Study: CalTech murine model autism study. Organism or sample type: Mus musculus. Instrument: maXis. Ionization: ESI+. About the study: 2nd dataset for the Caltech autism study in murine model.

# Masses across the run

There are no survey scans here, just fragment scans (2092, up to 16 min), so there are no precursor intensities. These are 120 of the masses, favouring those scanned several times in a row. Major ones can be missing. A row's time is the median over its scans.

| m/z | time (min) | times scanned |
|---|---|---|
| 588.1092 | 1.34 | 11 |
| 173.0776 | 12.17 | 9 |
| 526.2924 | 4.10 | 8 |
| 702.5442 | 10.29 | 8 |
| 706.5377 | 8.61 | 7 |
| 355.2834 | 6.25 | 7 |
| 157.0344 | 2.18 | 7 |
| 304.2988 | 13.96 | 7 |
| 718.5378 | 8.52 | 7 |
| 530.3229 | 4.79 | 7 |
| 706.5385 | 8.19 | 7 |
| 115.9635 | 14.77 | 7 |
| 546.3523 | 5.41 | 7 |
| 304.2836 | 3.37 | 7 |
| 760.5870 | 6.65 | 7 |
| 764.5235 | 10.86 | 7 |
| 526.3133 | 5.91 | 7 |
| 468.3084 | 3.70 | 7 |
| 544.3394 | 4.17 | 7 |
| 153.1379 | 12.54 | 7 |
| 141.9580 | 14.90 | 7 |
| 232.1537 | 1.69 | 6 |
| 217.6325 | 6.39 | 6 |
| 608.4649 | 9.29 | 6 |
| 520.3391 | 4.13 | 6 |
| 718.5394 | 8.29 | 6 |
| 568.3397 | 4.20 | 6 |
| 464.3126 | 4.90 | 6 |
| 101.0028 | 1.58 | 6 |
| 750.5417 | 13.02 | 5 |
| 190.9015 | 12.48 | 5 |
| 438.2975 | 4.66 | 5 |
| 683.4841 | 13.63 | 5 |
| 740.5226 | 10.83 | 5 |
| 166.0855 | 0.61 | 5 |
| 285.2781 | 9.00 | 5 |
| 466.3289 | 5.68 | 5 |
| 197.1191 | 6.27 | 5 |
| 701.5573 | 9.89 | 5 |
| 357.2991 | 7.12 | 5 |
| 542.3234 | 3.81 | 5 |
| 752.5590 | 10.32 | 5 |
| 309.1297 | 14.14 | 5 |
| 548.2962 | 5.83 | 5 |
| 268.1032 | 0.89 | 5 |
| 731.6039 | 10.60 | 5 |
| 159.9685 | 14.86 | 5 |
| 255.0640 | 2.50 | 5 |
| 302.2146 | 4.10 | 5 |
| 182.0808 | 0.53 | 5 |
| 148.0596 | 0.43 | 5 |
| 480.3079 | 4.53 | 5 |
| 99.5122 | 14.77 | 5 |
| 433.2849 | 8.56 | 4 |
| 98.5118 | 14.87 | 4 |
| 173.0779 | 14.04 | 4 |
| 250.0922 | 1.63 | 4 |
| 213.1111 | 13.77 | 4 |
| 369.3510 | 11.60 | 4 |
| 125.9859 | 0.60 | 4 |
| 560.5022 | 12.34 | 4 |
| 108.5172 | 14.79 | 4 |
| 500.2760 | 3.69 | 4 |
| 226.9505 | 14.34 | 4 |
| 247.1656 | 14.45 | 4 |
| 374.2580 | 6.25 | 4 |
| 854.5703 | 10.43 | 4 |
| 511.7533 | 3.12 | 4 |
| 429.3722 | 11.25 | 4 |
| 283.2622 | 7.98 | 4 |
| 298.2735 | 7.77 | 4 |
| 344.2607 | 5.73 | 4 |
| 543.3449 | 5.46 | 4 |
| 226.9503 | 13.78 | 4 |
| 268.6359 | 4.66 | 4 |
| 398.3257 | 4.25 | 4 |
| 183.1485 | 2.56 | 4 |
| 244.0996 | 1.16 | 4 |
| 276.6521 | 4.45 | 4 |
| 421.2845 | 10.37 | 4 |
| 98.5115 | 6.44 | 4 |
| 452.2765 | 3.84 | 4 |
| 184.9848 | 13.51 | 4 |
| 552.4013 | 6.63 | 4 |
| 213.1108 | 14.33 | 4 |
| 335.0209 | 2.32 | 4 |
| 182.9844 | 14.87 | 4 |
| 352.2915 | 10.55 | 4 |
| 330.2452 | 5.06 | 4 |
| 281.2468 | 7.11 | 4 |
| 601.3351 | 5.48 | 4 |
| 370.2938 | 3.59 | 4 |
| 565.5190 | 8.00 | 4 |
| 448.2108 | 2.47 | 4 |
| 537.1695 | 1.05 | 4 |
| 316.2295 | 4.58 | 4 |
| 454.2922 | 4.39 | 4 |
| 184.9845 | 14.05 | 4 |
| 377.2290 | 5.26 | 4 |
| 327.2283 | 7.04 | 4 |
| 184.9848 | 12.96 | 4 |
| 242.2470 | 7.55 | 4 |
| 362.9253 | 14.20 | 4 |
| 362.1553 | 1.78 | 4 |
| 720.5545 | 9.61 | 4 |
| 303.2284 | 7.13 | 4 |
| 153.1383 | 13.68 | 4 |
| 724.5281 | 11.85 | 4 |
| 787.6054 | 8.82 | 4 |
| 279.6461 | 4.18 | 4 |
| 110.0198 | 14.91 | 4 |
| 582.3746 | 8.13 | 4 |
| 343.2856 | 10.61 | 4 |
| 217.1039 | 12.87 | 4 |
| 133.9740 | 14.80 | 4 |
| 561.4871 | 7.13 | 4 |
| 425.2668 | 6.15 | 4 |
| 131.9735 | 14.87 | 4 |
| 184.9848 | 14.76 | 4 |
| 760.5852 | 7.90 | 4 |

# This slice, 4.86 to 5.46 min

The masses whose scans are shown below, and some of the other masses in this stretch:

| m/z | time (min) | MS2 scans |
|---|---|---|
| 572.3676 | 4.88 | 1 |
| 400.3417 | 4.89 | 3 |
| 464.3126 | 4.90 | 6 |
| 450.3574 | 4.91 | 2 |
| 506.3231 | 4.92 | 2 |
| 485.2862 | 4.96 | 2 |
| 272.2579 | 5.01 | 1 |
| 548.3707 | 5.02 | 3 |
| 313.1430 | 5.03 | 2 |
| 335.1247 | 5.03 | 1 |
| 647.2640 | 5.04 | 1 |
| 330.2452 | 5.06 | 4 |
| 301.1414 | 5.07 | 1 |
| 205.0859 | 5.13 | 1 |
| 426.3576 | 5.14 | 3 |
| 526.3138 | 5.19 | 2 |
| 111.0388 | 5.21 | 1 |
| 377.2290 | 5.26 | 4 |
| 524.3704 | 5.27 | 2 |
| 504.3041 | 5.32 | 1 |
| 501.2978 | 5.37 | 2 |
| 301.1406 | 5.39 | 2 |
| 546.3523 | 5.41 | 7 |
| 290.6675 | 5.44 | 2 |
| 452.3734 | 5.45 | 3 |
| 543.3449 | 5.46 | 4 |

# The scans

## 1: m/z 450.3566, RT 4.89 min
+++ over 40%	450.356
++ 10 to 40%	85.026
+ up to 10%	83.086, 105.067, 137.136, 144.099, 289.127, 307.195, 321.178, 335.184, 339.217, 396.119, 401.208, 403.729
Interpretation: Best ion formula, uncertain: C27H48NO4+.

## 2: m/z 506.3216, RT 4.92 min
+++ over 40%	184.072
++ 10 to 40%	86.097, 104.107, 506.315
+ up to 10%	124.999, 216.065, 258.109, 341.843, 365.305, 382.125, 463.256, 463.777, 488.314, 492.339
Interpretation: Ion formula C25H49NO7P+; adduct and structure open. Class: Glycerophospholipids.
Peak formulas, by exact mass: 86.097 C5H12N+ | 104.107 C5H14NO+ | 124.999 C2H6O4P+ | 184.072 C5H15NO4P+ | 216.065 C12H10NO3+ | 365.305 C23H41O3+ | 488.314 C25H47NO6P+ (H2O lost)

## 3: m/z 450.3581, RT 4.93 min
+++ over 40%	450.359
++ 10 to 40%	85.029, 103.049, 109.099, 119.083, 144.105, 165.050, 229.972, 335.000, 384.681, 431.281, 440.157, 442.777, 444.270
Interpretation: Best ion formula, uncertain: C27H48NO4+. Some main peaks are unassigned, so the spectrum may be mixed.

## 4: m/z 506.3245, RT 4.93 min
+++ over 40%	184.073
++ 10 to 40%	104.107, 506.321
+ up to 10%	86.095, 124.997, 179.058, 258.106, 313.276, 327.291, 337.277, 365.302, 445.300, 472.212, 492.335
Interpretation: Ion formula C25H49NO7P+; adduct and structure open. Class: Glycerophospholipids.
Peak formulas, by exact mass: 86.095 C5H12N+ | 104.107 C5H14NO+ | 184.073 C5H15NO4P+ | 365.302 C23H41O3+ | 506.321 C25H49NO7P+ (precursor)

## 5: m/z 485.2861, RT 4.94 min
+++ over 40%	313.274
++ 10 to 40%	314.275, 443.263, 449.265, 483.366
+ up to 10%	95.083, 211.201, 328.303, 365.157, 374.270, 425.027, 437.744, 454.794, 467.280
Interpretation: Probably LPG 16:0, C22H45O9P, as [M+H]+.
Peak formulas, by exact mass: 313.274 C19H37O3+ | 449.265 C22H42O7P+ (2 H2O lost)

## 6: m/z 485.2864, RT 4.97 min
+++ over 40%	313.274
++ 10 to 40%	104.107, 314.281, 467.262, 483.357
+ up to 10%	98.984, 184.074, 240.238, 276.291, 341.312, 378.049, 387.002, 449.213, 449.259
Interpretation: Ion formula C22H46O9P+; adduct and structure open.

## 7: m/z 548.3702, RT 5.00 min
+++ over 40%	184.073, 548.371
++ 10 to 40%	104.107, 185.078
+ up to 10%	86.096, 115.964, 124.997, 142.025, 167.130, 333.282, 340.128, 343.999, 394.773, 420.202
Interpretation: [M+H]+ of LPC 20:2, C28H54NO7P (rule-based lipid annotation). Double-bond position and branching are not determined.
Peak formulas, by exact mass: 86.096 C5H12N+ | 104.107 C5H14NO+ | 184.073 C5H15NO4P+ | 548.371 C28H55NO7P+ (precursor)

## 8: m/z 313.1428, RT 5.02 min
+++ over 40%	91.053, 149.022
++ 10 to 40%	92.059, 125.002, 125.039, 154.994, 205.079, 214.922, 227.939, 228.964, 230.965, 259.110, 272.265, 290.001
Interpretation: Tentatively Benzyl butyl phthalate, CCCCOC(=O)c1ccccc1C(=O)OCc1ccccc1 or a related isomer (C19H20O4, [M+H]+). Some main peaks are unassigned, so the spectrum may be mixed.

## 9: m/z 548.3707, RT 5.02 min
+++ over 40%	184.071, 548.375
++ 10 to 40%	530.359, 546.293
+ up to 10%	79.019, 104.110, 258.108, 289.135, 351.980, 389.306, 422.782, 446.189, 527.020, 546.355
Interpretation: Losses from the precursor: H2O to 530.359. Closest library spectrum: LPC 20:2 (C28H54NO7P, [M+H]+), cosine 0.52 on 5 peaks; too weak to name it.

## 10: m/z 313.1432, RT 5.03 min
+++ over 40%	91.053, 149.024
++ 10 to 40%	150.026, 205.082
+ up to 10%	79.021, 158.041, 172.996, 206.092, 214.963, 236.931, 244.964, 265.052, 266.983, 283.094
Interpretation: Tentatively Benzyl butyl phthalate, CCCCOC(=O)c1ccccc1C(=O)OCc1ccccc1 or a related isomer (C19H20O4, [M+H]+). Class: Benzene and substituted derivatives.
Peak formulas, by exact mass: 91.053 C7H7+ | 283.094 C17H15O4+ (C2H6 lost)

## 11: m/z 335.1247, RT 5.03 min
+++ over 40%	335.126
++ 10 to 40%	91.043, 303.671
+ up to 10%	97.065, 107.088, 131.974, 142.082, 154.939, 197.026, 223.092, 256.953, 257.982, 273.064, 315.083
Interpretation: Elutes with scan 8, and together they fit one molecule, C19H20O4, as [M+H]+ there and [M+Na]+ here. That would make the ion C19H20NaO4+.

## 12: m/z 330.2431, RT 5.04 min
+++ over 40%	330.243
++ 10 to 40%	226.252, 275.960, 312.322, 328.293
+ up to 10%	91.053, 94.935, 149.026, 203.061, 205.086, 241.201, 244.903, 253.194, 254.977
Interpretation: Best ion formula, uncertain: C21H32NO2+.

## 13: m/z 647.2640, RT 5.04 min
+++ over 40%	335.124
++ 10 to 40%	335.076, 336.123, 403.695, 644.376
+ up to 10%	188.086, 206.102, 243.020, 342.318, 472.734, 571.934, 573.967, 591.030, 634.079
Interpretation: Tentatively Benzyl butyl phthalate, CCCCOC(=O)c1ccccc1C(=O)OCc1ccccc1 or a related isomer (C19H20O4, [2M+Na]+). This ion alone may not settle the call.
Peak formulas, by exact mass: 335.076 C16H15O8+ | 335.124 C19H20NaO4+

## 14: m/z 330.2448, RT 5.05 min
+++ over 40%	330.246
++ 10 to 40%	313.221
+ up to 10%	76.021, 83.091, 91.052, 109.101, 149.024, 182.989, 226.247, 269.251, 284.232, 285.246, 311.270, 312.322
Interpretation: Best ion formula, uncertain: C18H36NO2S+. A better scan would help confirm this.

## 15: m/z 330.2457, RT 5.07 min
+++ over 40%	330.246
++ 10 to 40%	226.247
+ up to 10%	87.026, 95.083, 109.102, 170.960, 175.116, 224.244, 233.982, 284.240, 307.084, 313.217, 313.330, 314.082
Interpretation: Best ion formula, uncertain: C18H36NO2S+. A better scan would help confirm this.

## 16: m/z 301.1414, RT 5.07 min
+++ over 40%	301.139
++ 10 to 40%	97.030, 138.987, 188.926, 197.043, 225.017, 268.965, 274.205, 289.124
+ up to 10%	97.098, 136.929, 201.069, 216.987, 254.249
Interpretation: Best ion formula, uncertain: C16H22NaO4+. This ion alone may not settle the call.

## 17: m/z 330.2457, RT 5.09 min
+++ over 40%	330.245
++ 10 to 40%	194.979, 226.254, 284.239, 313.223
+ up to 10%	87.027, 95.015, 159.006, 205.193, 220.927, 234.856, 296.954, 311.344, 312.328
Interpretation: Best ion formula, uncertain: C18H36NO2S+. A better scan would help confirm this.

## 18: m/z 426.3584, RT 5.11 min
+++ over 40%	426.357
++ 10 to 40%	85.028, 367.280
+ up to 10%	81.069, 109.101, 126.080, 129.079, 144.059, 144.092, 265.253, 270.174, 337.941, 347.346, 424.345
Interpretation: Ion formula C25H48NO4+; adduct and structure open. Class: Fatty Acyls.
Peak formulas, by exact mass: 81.069 C6H9+ | 85.028 C4H5O2+ | 109.101 C8H13+ | 426.357 C25H48NO4+ (precursor)

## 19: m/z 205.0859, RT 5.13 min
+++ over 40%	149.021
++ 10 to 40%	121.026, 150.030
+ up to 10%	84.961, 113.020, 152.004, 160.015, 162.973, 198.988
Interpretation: C12H13O3+; most likely C12H12O3 as [M+H]+. No structure assigned. Some main peaks are unassigned, so the spectrum may be mixed.

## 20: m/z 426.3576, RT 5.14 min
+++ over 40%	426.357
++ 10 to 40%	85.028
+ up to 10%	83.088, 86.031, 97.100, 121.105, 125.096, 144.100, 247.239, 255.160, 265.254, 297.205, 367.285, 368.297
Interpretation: Ion formula C25H48NO4+; adduct and structure open. Class: Fatty Acyls. A better scan would help confirm this.
Peak formulas, by exact mass: 85.028 C4H5O2+ | 144.100 C7H14NO2+ | 426.357 C25H48NO4+ (precursor)

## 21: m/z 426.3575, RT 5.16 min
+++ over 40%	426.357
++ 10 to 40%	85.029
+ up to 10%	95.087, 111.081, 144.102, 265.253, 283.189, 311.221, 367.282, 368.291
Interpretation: Ion formula C25H48NO4+; adduct and structure open. Class: Fatty Acyls.
Peak formulas, by exact mass: 85.029 C4H5O2+ | 283.189 C16H27O4+ | 367.282 C22H39O4+ (C3H9N lost) | 426.357 C25H48NO4+ (precursor)

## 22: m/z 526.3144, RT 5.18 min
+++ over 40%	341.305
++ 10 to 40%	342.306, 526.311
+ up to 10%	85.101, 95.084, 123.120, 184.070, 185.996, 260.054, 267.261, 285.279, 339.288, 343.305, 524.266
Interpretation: Ion formula C24H49NO9P+; adduct and structure open. Class: Glycerophospholipids. A better scan would help confirm this.
Peak formulas, by exact mass: 341.305 C21H41O3+ | 526.311 C24H49NO9P+ (precursor)

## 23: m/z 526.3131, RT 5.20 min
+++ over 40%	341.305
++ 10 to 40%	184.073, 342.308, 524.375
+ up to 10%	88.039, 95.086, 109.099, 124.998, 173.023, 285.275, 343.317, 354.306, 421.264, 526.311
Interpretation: Tentatively the lipid LPS 18:0 (C24H48NO9P, [M+H]+). A better scan would help confirm this.
Peak formulas, by exact mass: 184.073 C5H15NO4P+ | 341.305 C21H41O3+ | 526.311 C24H49NO9P+ (precursor)

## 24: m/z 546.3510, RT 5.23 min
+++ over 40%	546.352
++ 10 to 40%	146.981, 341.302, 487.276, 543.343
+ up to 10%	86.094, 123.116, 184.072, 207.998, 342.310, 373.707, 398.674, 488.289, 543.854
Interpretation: Probably LPC 18:0 or its isomer PC O-18:0, C26H54NO7P, as [M+Na]+.

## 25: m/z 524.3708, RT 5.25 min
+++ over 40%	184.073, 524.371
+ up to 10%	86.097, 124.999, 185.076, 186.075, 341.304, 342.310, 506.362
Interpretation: Ion formula C26H55NO7P+; adduct and structure open. Class: Glycerophospholipids.
Peak formulas, by exact mass: 124.999 C2H6O4P+ | 184.073 C5H15NO4P+ | 341.304 C21H41O3+ | 524.371 C26H55NO7P+ (precursor)

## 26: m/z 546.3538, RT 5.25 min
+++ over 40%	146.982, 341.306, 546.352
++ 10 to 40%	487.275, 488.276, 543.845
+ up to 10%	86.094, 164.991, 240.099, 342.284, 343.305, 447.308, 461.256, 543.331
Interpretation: Tentatively the lipid LPC 18:0 (C26H54NO7P, [M+Na]+).
Peak formulas, by exact mass: 146.982 C2H5NaO4P+ | 164.991 C2H7NaO5P+ | 487.275 C23H45NaO7P+ (C3H9N lost) | 546.352 C26H54NNaO7P+ (precursor)

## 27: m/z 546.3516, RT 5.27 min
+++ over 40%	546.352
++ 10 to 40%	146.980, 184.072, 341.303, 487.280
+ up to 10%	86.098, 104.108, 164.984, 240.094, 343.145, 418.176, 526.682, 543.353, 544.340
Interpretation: Tentatively the lipid LPC 18:0 or its isomer PC O-18:0 (C26H54NO7P, [M+Na]+).

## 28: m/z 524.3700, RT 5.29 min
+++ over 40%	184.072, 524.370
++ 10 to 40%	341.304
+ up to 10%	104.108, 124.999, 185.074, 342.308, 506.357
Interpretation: Ion formula C26H55NO7P+; adduct and structure open. Class: Glycerophospholipids.
Peak formulas, by exact mass: 184.072 C5H15NO4P+ | 341.304 C21H41O3+

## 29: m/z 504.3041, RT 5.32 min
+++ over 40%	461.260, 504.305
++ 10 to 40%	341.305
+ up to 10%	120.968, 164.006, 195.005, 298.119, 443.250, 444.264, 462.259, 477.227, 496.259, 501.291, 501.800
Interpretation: Level 3: C23H48NO7P | [M+Na]+ | LPE 18:0 or isomer. Belongs to lysophosphatidylethanolamine.
Peak formulas, by exact mass: 120.968 C2H2O4P+ | 341.305 C21H41O3+ | 443.250 C21H41NaO6P+ (C2H7NO lost) | 461.260 C21H43NaO7P+ (C2H5N lost)

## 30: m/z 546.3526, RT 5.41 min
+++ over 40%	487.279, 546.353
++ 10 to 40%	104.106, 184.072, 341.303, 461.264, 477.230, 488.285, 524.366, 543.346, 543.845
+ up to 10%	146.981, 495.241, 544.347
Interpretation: Probably LPC 18:0, C26H54NO7P, as [M+Na]+.
Peak formulas, by exact mass: 104.106 C5H14NO+ | 146.981 C2H5NaO4P+ | 341.303 C21H41O3+ | 461.264 C21H43NaO7P+ (C5H11N lost) | 487.279 C23H45NaO7P+ (C3H9N lost) | 546.353 C26H54NNaO7P+ (precursor)

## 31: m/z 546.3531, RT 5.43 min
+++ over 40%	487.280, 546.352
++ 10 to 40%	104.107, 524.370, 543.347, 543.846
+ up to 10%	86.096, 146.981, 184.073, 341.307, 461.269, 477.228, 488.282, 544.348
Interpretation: Ion formula C26H54NNaO7P+; adduct and structure open.

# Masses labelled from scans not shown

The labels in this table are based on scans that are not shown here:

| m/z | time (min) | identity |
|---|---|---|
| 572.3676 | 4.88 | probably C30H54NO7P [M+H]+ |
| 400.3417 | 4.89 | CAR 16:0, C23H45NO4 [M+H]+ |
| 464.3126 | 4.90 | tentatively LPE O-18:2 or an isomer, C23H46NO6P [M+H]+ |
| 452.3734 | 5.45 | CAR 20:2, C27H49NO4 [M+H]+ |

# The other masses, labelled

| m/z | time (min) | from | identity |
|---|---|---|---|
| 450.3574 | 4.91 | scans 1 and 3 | tentatively C27H48NO4+ |
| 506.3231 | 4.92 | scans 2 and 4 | C25H49NO7P+ |
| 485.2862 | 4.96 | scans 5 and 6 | likely LPG 16:0, C22H45O9P [M+H]+ |
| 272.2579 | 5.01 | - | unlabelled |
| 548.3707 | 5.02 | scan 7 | LPC 20:2, C28H54NO7P [M+H]+ |
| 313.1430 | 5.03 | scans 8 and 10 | tentatively Benzyl butyl phthalate or an isomer, C19H20O4 [M+H]+ (the spectrum may be mixed), usually a lab contaminant |
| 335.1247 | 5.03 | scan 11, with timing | probably [M+Na]+ of the molecule that gives 313.1430 (tentatively Benzyl butyl phthalate or an isomer), usually a lab contaminant |
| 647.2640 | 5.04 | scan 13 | tentatively Benzyl butyl phthalate or an isomer, C19H20O4 [2M+Na]+, usually a lab contaminant |
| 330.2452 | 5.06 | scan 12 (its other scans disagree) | tentatively C21H32NO2+ |
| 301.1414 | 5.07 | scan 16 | tentatively C16H22NaO4+ |
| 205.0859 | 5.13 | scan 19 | probably C12H12O3 [M+H]+ (the spectrum may be mixed) |
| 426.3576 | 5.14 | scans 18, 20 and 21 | C25H48NO4+ |
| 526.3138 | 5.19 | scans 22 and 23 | tentatively LPS 18:0, C24H48NO9P [M+H]+ |
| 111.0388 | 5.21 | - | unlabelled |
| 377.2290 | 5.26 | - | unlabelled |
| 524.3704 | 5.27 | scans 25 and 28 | C26H55NO7P+ |
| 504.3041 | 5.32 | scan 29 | tentatively LPE 18:0 or an isomer, C23H48NO7P [M+Na]+ |
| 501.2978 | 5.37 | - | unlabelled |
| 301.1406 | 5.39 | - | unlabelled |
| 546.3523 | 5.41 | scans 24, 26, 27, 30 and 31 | likely LPC 18:0 or its isomer PC O-18:0, C26H54NO7P [M+Na]+ |
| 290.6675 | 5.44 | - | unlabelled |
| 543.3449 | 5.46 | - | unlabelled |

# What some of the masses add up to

- At 5.03 min, 2 masses probably come from one molecule, tentatively Benzyl butyl phthalate or an isomer (C19H20O4), usually a lab contaminant: 313.1430 [M+H]+ and 335.1247 [M+Na]+.